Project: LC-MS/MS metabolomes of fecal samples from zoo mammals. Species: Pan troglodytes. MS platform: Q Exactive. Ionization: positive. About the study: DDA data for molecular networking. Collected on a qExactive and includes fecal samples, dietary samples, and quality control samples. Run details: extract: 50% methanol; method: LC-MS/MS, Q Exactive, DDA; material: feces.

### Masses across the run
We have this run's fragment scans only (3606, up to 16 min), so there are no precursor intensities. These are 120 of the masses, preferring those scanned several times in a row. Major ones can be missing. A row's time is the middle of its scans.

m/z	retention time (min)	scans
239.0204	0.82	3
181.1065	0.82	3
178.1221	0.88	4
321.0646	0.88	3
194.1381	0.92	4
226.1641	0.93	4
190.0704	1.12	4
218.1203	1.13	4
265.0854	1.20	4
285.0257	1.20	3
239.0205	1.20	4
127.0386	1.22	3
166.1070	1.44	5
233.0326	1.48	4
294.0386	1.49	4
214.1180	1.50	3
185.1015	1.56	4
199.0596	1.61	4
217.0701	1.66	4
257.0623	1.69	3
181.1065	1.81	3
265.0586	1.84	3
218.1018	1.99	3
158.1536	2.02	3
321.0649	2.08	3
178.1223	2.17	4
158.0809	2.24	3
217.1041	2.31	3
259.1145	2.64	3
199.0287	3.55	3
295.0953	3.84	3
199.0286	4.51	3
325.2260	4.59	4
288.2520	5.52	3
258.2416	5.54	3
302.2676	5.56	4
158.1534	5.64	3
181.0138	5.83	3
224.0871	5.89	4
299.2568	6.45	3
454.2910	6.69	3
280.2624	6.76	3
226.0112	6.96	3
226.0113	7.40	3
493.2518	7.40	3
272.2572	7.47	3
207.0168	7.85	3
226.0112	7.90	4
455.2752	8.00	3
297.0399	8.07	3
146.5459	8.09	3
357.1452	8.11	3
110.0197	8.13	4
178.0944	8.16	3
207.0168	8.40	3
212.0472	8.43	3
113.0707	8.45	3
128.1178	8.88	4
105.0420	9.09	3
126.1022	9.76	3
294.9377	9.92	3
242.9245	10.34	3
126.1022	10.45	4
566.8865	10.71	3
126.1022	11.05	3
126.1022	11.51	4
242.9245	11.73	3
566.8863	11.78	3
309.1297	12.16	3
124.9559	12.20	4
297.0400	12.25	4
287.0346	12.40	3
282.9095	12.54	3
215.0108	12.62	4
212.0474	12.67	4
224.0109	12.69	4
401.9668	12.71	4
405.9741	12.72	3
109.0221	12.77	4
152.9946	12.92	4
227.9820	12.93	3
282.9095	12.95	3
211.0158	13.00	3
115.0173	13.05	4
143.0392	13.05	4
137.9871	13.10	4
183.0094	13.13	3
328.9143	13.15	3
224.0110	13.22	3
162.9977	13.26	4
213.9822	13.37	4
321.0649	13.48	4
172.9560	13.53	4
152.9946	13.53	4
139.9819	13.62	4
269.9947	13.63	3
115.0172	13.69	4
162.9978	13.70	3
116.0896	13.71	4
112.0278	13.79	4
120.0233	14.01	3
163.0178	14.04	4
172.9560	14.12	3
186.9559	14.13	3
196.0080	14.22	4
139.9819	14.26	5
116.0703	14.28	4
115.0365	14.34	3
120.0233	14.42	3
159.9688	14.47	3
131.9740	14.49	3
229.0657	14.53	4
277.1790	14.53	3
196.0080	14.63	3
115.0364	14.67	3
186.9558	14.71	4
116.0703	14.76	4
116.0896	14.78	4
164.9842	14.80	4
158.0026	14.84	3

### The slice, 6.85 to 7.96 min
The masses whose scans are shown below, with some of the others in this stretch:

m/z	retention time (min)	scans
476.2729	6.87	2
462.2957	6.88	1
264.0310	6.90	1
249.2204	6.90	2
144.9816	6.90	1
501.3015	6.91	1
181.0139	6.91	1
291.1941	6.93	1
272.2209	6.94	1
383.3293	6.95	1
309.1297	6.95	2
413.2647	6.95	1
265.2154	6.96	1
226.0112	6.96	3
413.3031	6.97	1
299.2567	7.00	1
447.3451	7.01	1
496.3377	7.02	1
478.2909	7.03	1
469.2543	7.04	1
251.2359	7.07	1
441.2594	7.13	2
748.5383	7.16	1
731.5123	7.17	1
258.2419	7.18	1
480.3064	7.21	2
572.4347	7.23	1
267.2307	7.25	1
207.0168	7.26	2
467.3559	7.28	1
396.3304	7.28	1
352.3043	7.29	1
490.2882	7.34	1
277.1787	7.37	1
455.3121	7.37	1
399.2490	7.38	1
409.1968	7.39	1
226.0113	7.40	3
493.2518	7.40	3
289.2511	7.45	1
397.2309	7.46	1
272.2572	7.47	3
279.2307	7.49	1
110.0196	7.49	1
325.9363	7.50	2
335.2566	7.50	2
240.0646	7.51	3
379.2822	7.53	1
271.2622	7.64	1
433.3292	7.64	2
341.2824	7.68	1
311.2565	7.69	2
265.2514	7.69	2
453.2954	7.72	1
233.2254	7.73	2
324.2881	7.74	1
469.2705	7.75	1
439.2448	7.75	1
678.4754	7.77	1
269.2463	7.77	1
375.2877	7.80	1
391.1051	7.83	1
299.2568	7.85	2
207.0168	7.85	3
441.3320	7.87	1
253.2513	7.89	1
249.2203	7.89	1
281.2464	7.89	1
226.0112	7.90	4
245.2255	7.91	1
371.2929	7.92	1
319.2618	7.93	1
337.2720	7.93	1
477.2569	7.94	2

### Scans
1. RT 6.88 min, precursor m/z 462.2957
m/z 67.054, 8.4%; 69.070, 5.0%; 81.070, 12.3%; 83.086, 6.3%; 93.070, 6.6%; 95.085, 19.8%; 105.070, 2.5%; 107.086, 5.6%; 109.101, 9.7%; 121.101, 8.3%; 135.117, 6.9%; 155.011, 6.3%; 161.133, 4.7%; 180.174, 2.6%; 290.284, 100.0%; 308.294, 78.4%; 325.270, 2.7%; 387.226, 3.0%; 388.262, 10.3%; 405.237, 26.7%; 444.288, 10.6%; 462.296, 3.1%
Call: Likely the lipid LPE O-18:3 (C23H44NO6P, [M+H]+). Confidence 0.82.
Assigned peaks: 462.296 C23H45NO6P+ (precursor); 444.288 C23H43NO5P+ (H2O lost); 388.262 C20H39NO4P+ (C3H6O2 lost); 308.294 C20H38NO+; 290.284 C20H36N+; 161.133 C12H17+; 155.011 C3H8O5P+; 135.117 C10H15+; 121.101 C9H13+; 109.101 C8H13+; 107.086 C8H11+; 95.085 C7H11+; 93.070 C7H9+; 83.086 C6H11+; 81.070 C6H9+; 69.070 C5H9+; 67.054 C5H7+

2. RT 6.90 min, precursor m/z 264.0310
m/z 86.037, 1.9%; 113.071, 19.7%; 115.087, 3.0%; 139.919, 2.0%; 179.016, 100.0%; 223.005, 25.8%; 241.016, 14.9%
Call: Candidate ion formulas, none certain: C12H10NO4S+, score 0.19. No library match.

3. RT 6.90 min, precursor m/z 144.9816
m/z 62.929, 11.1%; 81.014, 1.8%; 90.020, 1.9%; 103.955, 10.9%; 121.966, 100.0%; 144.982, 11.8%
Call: Reads as inorganic or metal-containing ion. Confidence 0.80.

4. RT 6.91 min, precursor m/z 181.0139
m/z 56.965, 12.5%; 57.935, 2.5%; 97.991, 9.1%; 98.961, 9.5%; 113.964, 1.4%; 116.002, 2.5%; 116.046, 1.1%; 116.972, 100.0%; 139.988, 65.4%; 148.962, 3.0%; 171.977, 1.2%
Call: Reads as inorganic or metal-containing ion. Confidence 0.80.

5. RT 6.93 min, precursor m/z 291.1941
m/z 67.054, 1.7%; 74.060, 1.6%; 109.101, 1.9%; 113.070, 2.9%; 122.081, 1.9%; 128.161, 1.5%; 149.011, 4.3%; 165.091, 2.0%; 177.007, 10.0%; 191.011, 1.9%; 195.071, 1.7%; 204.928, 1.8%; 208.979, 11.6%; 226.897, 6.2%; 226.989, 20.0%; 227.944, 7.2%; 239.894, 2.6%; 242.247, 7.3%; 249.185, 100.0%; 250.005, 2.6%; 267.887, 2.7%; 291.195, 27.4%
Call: Composition C18H27O3+; not identified further. A better scan would help confirm this. Confidence 0.97.
Assigned peaks: 291.195 C18H27O3+ (precursor); 249.185 C16H25O2+ (C2H2O lost)

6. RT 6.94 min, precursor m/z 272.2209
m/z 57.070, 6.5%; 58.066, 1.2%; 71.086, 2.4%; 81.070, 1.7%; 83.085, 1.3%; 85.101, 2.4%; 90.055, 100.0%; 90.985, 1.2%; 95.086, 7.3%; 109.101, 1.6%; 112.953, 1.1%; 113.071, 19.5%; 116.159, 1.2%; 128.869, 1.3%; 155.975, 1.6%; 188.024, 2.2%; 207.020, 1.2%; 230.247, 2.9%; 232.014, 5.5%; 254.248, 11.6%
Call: A weak lead: FA 12:0 amide of alanine, C15H29NO3, [M+H]+. Confidence 0.92.
Assigned peaks: 95.086 C7H11+; 90.055 C3H8NO2+; 57.070 C4H9+

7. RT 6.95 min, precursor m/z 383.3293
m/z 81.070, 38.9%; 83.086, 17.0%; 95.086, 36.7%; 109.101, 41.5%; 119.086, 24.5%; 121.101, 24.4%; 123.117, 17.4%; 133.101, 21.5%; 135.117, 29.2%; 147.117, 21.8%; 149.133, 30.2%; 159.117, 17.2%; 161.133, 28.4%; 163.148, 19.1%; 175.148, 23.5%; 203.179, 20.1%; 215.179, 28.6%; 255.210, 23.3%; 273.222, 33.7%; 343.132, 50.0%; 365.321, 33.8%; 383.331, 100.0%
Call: Composition C27H43O+; not identified further. Confidence 1.00. Class: Steroids and steroid derivatives.
Assigned peaks: 383.331 C27H43O+ (precursor); 365.321 C27H41+ (H2O lost); 273.222 C19H29O+; 255.210 C19H27+; 215.179 C16H23+; 203.179 C15H23+; 175.148 C13H19+; 163.148 C12H19+; 161.133 C12H17+; 159.117 C12H15+; 149.133 C11H17+; 147.117 C11H15+; 135.117 C10H15+; 133.101 C10H13+; 123.117 C9H15+; 121.101 C9H13+; 119.086 C9H11+; 109.101 C8H13+; 95.086 C7H11+; 83.086 C6H11+; 81.070 C6H9+

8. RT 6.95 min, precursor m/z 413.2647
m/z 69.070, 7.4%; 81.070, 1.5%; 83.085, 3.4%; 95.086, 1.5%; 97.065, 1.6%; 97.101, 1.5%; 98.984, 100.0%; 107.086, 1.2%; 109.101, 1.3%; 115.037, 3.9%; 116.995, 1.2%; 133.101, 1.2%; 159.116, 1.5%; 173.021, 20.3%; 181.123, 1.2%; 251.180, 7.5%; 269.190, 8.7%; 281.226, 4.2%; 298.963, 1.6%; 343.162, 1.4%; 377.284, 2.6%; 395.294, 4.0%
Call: Ion C19H42O7P+, likely [M+H]+ of C19H41O7P; structure open. Confidence 0.76.
Ranked candidates for C19H41O7P [M+H]+: CCCCCCCCCCCCCCCC(O)OCC(O)COP(=O)(O)O, p=21%; CCCCCCCCCCCCCCC(O)COP(=O)(O)OCC(O)CO (in silico), p=6%; not listed, p=73%
Assigned peaks: 173.021 C3H10O6P+; 98.984 H4O4P+; 69.070 C5H9+

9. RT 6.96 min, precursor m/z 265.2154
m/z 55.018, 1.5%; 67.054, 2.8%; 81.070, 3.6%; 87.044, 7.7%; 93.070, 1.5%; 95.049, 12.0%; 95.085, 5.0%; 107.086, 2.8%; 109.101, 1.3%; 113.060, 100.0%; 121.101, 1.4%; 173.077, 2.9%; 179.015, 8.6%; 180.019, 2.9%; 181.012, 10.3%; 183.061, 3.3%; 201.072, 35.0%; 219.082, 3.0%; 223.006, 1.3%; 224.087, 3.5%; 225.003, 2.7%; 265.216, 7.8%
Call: Best ion formula, uncertain: C17H29O2+. Confidence 0.53.
Assigned peaks: 265.216 C17H29O2+ (precursor); 113.060 C6H9O2+; 95.085 C7H11+; 95.049 C6H7O+; 87.044 C4H7O2+

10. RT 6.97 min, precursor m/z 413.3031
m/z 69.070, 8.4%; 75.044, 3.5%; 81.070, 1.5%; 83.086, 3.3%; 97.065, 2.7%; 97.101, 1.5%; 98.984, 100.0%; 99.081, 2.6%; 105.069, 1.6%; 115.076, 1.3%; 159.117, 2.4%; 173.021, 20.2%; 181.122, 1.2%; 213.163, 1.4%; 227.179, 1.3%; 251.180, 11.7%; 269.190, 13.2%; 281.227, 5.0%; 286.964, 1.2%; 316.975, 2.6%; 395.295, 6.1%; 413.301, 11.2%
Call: Best ion formula, uncertain: C27H41O3+. A better scan would help confirm this. Much of the strong signal is not assigned to this ion.

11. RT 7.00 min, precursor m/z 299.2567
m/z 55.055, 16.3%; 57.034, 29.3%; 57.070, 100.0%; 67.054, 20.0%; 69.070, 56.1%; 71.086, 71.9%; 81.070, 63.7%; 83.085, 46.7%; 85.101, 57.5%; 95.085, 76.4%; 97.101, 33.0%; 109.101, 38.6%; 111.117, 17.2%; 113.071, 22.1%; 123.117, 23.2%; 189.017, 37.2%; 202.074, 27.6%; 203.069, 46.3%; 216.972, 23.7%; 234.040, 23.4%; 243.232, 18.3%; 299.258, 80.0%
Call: Likely the lipid MG 15:0 (C18H36O4, [M+H-H2O]+). Confidence 0.78.
Assigned peaks: 299.258 C18H35O3+ (precursor); 243.232 C15H31O2+ (C3H4O lost); 123.117 C9H15+; 111.117 C8H15+; 109.101 C8H13+; 97.101 C7H13+; 95.085 C7H11+; 85.101 C6H13+; 83.085 C6H11+; 81.070 C6H9+; 71.086 C5H11+; 69.070 C5H9+; 67.054 C5H7+; 57.070 C4H9+; 57.034 C3H5O+; 55.055 C4H7+

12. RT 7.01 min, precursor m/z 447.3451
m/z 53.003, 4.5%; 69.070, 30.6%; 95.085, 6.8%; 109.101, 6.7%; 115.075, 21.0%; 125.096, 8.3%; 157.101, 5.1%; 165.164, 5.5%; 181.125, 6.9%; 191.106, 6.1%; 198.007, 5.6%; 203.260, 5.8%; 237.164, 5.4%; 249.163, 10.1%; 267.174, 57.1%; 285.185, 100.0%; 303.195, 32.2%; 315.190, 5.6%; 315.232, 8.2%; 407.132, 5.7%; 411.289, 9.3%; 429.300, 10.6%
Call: Best ion formula, uncertain: C28H47O4+. A better scan would help confirm this. Much of the strong signal is not assigned to this ion.

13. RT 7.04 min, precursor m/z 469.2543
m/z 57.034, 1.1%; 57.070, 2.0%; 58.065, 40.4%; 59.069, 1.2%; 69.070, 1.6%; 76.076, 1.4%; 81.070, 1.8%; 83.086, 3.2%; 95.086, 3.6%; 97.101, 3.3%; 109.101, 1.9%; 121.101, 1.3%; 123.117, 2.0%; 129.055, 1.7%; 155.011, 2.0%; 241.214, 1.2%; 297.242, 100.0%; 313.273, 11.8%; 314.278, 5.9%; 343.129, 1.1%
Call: Ion C21H42O9P+, likely [M+H]+ of C21H41O9P; structure open. Confidence 0.91. Class: Glycerophospholipids.
Assigned peaks: 313.273 C19H37O3+; 297.242 C18H33O3+

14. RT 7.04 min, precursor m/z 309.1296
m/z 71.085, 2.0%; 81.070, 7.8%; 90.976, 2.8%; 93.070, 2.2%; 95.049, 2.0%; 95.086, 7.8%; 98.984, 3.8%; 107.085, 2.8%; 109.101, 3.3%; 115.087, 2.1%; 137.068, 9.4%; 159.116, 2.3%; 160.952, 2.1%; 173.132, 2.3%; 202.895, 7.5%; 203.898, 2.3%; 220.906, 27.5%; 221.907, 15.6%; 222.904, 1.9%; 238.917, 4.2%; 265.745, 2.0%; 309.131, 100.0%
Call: Best ion formula, uncertain: C14H22NaO6+. The call may need more than this one scan.

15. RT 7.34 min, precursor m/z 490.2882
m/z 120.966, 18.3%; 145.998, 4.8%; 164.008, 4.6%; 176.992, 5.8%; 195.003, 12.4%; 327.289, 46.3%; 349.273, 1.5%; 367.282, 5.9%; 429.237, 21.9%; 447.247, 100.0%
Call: A weak lead: LPE 17:0, C22H46NO7P, [M+Na]+. Confidence 0.97.
Assigned peaks: 447.247 C20H41NaO7P+ (C2H5N lost); 429.237 C20H39NaO6P+ (C2H7NO lost); 367.282 C20H40NaO4+; 327.289 C20H39O3+; 195.003 C3H9NaO6P+; 176.992 C3H7NaO5P+; 164.008 C2H8NNaO4P+; 145.998 C2H6NNaO3P+

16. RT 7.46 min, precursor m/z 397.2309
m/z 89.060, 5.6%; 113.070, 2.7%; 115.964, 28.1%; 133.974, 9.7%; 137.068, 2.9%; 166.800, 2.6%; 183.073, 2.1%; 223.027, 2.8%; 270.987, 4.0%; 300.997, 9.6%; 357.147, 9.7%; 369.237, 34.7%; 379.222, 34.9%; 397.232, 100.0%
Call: Neutral losses: H2O to 379.222, CO to 369.237. Fragments with one fitting formula: 89.060 C4H9O2+. Possible markers: 89.060 (polyethylene glycol unit). No confident formula. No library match.

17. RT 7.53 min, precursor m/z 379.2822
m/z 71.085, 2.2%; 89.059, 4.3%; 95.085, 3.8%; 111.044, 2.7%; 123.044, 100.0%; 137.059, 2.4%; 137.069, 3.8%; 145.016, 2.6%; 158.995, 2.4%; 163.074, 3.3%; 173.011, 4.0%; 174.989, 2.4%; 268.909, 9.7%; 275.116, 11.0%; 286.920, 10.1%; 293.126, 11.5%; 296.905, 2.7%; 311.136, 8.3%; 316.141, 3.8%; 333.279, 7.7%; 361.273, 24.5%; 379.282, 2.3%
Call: Neutral losses: H2O to 361.273. Candidate ion formulas, none certain: C23H39O4+, score 0.94. If C23H39O4+: fragments: 361.273 C23H37O3+, 333.279 C22H37O2+, 123.044 C7H7O2+. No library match.

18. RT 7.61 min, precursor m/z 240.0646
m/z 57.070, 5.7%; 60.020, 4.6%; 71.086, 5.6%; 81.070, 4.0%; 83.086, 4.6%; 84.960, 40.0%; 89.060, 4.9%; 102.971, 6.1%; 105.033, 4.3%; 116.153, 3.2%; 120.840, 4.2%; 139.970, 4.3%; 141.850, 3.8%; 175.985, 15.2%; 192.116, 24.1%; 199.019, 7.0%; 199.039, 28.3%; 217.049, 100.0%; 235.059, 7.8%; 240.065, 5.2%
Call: Likely calcium adduct ion: CaC8H14N3O3+. Confidence 0.84.

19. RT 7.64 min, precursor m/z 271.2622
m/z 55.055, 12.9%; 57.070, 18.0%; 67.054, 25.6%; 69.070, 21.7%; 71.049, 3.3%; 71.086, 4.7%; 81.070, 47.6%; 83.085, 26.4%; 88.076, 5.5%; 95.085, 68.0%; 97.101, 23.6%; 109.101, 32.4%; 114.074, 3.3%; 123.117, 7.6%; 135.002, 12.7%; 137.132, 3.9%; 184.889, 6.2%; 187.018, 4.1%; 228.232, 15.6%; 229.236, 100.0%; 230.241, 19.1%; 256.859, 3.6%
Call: Ion C17H35O2+, likely [M+H]+ of C17H34O2; structure open. Confidence 0.77.
Assigned peaks: 123.117 C9H15+; 109.101 C8H13+; 97.101 C7H13+; 95.085 C7H11+; 83.085 C6H11+; 81.070 C6H9+; 71.086 C5H11+; 69.070 C5H9+; 67.054 C5H7+; 57.070 C4H9+; 55.055 C4H7+

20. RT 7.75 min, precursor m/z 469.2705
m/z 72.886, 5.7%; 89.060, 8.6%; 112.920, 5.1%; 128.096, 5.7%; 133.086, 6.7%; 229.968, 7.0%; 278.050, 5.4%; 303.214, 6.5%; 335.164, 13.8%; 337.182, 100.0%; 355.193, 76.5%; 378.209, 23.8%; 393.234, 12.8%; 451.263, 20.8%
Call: Neutral losses: C3H9NO2 to 378.209. Fragments with one fitting formula: 133.086 C6H13O3+, 89.060 C4H9O2+. Candidate ion formulas, none certain: C24H41N2O5S+, score 0.19. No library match.

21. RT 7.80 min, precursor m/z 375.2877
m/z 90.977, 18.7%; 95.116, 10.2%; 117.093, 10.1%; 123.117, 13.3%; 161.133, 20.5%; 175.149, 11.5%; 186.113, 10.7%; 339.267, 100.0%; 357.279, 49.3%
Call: Composition C24H39O3+; not identified further.

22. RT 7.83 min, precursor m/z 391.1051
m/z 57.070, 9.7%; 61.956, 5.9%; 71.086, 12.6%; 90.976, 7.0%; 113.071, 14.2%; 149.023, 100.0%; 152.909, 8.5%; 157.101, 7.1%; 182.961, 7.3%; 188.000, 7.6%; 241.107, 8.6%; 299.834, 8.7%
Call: Composition C21H21NaO4P+; not identified further. This ion alone may not settle the call.

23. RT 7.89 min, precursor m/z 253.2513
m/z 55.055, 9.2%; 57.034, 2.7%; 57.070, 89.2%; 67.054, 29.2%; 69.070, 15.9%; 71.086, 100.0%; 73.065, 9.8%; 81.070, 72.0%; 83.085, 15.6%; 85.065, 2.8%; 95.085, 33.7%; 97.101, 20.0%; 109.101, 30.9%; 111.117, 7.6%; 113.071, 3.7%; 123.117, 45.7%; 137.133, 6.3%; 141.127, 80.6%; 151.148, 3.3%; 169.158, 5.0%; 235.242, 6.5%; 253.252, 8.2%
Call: Composition C17H33O+; not identified further. Confidence 1.00. Class: Fatty Acyls.
Assigned peaks: 253.252 C17H33O+ (precursor); 235.242 C17H31+ (H2O lost); 169.158 C11H21O+ (C6H12 lost); 141.127 C9H17O+; 137.133 C10H17+; 123.117 C9H15+; 111.117 C8H15+; 109.101 C8H13+; 97.101 C7H13+; 95.085 C7H11+; 83.085 C6H11+; 81.070 C6H9+; 73.065 C4H9O+; 71.086 C5H11+; 69.070 C5H9+; 67.054 C5H7+; 57.070 C4H9+; 55.055 C4H7+

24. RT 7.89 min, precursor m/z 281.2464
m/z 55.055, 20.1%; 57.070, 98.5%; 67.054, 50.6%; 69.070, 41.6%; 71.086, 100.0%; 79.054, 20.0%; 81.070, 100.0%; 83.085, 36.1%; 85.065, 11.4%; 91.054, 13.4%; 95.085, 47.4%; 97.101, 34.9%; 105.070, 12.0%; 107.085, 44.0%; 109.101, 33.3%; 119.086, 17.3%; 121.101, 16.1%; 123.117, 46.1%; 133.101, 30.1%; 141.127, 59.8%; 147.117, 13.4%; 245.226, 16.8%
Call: Composition C18H33O2+; not identified further. Confidence 1.00. Class: Fatty Acyls.
Assigned peaks: 245.226 C18H29+ (2 H2O lost); 147.117 C11H15+; 141.127 C9H17O+; 133.101 C10H13+; 123.117 C9H15+; 121.101 C9H13+; 119.086 C9H11+; 109.101 C8H13+; 107.085 C8H11+; 105.070 C8H9+; 97.101 C7H13+; 95.085 C7H11+; 91.054 C7H7+; 85.065 C5H9O+; 83.085 C6H11+; 81.070 C6H9+; 79.054 C6H7+; 71.086 C5H11+; 69.070 C5H9+; 67.054 C5H7+; 57.070 C4H9+; 55.055 C4H7+

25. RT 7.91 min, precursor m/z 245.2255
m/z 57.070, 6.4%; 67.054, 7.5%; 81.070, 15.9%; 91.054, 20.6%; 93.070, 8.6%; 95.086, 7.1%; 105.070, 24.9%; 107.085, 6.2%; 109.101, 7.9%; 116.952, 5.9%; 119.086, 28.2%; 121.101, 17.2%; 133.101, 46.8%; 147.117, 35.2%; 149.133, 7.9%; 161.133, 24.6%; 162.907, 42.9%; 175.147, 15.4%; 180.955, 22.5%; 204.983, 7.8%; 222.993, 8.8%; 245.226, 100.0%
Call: Composition C18H29+; not identified further. Confidence 0.93.
Ranked candidates for C18H30O [M+H-H2O]+: octadeca-7,9,12,15-tetraen-6-ol, CCC=CCC=CCC=CC=CC(O)CCCCC, p=13%; octadeca-4,6,9,12-tetraen-3-ol, CCCCCC=CCC=CCC=CC=CC(O)CC, p=5%; not listed, p=82%
Assigned peaks: 245.226 C18H29+ (precursor); 175.147 C13H19+ (C5H10 lost); 161.133 C12H17+ (C6H12 lost); 149.133 C11H17+ (C7H12 lost); 147.117 C11H15+ (C7H14 lost); 133.101 C10H13+; 121.101 C9H13+; 119.086 C9H11+; 109.101 C8H13+; 107.085 C8H11+; 105.070 C8H9+; 95.086 C7H11+; 93.070 C7H9+; 91.054 C7H7+; 81.070 C6H9+; 67.054 C5H7+; 57.070 C4H9+

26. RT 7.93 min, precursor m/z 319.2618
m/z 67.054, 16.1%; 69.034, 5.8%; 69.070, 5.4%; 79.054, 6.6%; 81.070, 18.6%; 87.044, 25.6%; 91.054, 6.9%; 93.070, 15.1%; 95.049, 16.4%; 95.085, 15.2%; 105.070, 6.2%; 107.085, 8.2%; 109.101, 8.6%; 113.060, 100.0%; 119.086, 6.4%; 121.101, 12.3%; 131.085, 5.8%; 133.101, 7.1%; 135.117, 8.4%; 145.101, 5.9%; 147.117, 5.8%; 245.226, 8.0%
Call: Composition C21H35O2+; not identified further. Confidence 1.00.
Assigned peaks: 245.226 C18H29+ (C3H6O2 lost); 147.117 C11H15+; 145.101 C11H13+; 135.117 C10H15+; 133.101 C10H13+; 131.085 C10H11+; 121.101 C9H13+; 119.086 C9H11+; 113.060 C6H9O2+; 109.101 C8H13+; 107.085 C8H11+; 105.070 C8H9+; 95.085 C7H11+; 95.049 C6H7O+; 93.070 C7H9+; 91.054 C7H7+; 87.044 C4H7O2+; 81.070 C6H9+; 79.054 C6H7+; 69.070 C5H9+; 69.034 C4H5O+; 67.054 C5H7+

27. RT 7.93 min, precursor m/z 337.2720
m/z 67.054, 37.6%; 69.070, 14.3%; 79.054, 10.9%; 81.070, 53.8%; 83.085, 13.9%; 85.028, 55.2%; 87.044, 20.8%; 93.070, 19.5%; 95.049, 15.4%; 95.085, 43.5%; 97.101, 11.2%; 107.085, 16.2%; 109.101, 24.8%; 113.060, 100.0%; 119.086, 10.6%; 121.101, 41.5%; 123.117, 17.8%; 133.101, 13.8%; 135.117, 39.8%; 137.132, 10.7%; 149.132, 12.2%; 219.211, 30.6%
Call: Composition C21H37O3+; not identified further. Confidence 0.99.
Assigned peaks: 219.211 C16H27+; 149.132 C11H17+; 137.132 C10H17+; 135.117 C10H15+; 133.101 C10H13+; 123.117 C9H15+; 121.101 C9H13+; 119.086 C9H11+; 113.060 C6H9O2+; 109.101 C8H13+; 107.085 C8H11+; 97.101 C7H13+; 95.085 C7H11+; 95.049 C6H7O+; 93.070 C7H9+; 87.044 C4H7O2+; 85.028 C4H5O2+; 83.085 C6H11+; 81.070 C6H9+; 79.054 C6H7+; 69.070 C5H9+; 67.054 C5H7+

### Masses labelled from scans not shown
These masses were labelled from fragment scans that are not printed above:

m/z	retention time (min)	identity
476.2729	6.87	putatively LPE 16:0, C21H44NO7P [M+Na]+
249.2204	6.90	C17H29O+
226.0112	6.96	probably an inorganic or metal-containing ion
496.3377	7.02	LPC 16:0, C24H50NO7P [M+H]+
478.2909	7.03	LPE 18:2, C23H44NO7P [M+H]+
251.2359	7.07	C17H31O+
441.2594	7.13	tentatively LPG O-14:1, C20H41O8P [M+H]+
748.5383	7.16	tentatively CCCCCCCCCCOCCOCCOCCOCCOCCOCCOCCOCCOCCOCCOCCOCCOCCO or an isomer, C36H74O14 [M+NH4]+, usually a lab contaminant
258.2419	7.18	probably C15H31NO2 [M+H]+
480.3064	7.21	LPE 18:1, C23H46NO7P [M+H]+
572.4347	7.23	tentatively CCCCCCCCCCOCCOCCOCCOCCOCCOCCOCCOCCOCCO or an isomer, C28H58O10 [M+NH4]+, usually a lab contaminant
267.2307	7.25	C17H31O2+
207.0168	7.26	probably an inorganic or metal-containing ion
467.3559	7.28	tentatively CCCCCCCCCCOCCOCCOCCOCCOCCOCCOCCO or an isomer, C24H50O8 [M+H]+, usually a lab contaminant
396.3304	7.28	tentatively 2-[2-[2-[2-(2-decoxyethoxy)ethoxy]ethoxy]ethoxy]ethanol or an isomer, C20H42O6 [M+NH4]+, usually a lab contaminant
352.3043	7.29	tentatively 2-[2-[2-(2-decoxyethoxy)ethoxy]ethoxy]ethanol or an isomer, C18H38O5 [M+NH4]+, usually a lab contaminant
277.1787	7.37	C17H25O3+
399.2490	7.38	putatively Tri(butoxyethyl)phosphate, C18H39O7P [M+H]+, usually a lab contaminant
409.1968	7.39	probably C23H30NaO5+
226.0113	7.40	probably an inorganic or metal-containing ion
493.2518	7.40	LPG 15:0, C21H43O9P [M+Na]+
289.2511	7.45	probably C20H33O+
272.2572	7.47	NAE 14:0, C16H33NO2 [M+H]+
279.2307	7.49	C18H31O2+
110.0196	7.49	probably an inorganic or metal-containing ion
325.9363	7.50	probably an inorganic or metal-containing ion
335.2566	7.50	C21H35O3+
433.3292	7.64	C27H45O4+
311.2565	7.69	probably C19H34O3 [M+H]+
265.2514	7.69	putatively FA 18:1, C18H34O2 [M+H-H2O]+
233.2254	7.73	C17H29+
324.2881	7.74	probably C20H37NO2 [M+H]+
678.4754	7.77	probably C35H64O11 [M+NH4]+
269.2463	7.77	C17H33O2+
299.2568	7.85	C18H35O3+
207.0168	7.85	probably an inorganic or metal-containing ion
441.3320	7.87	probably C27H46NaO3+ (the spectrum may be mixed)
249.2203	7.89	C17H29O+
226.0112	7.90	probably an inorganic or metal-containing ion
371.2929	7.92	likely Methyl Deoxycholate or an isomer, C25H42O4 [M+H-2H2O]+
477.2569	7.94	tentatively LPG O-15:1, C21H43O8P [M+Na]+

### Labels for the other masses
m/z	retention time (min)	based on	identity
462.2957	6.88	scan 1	likely LPE O-18:3, C23H44NO6P [M+H]+
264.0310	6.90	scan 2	no label
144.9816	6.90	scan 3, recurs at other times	probably an inorganic or metal-containing ion (perhaps background, or a peak's tail)
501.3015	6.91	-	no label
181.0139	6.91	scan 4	probably an inorganic or metal-containing ion
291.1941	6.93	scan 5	probably C18H27O3+
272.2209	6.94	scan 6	tentatively FA 12:0 amide of alanine, C15H29NO3 [M+H]+
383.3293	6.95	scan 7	C27H43O+
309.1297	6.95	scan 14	tentatively C14H22NaO6+
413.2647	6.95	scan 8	probably C19H41O7P [M+H]+
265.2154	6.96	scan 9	tentatively C17H29O2+
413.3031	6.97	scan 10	tentatively C27H41O3+ (the spectrum may be mixed)
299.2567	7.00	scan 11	likely MG 15:0, C18H36O4 [M+H-H2O]+
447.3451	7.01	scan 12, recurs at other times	tentatively C28H47O4+ (the spectrum may be mixed) (perhaps background, or a peak's tail)
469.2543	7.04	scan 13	probably C21H41O9P [M+H]+
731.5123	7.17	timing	probably [M+H]+ of the molecule that gives 748.5383 (C36H74O14), usually a lab contaminant
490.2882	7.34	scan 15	tentatively LPE 17:0, C22H46NO7P [M+Na]+
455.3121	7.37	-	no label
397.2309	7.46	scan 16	no label
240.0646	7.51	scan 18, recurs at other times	probably a calcium adduct ion (perhaps background, or a peak's tail)
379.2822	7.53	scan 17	no label
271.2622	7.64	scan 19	probably C17H34O2 [M+H]+
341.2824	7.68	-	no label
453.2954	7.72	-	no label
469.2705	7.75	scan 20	no label
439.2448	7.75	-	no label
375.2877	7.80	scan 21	probably C24H39O3+
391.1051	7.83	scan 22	probably C21H21NaO4P+
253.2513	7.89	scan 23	C17H33O+
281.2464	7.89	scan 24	C18H33O2+
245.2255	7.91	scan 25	C18H29+
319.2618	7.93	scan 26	C21H35O2+
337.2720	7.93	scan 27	C21H37O3+

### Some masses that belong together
- At 7.16 min, 2 masses probably come from one molecule, tentatively CCCCCCCCCCOCCOCCOCCOCCOCCOCCOCCOCCOCCOCCOCCOCCOCCO or an isomer (C36H74O14), usually a lab contaminant: 748.5383 [M+NH4]+ and 731.5123 [M+H]+.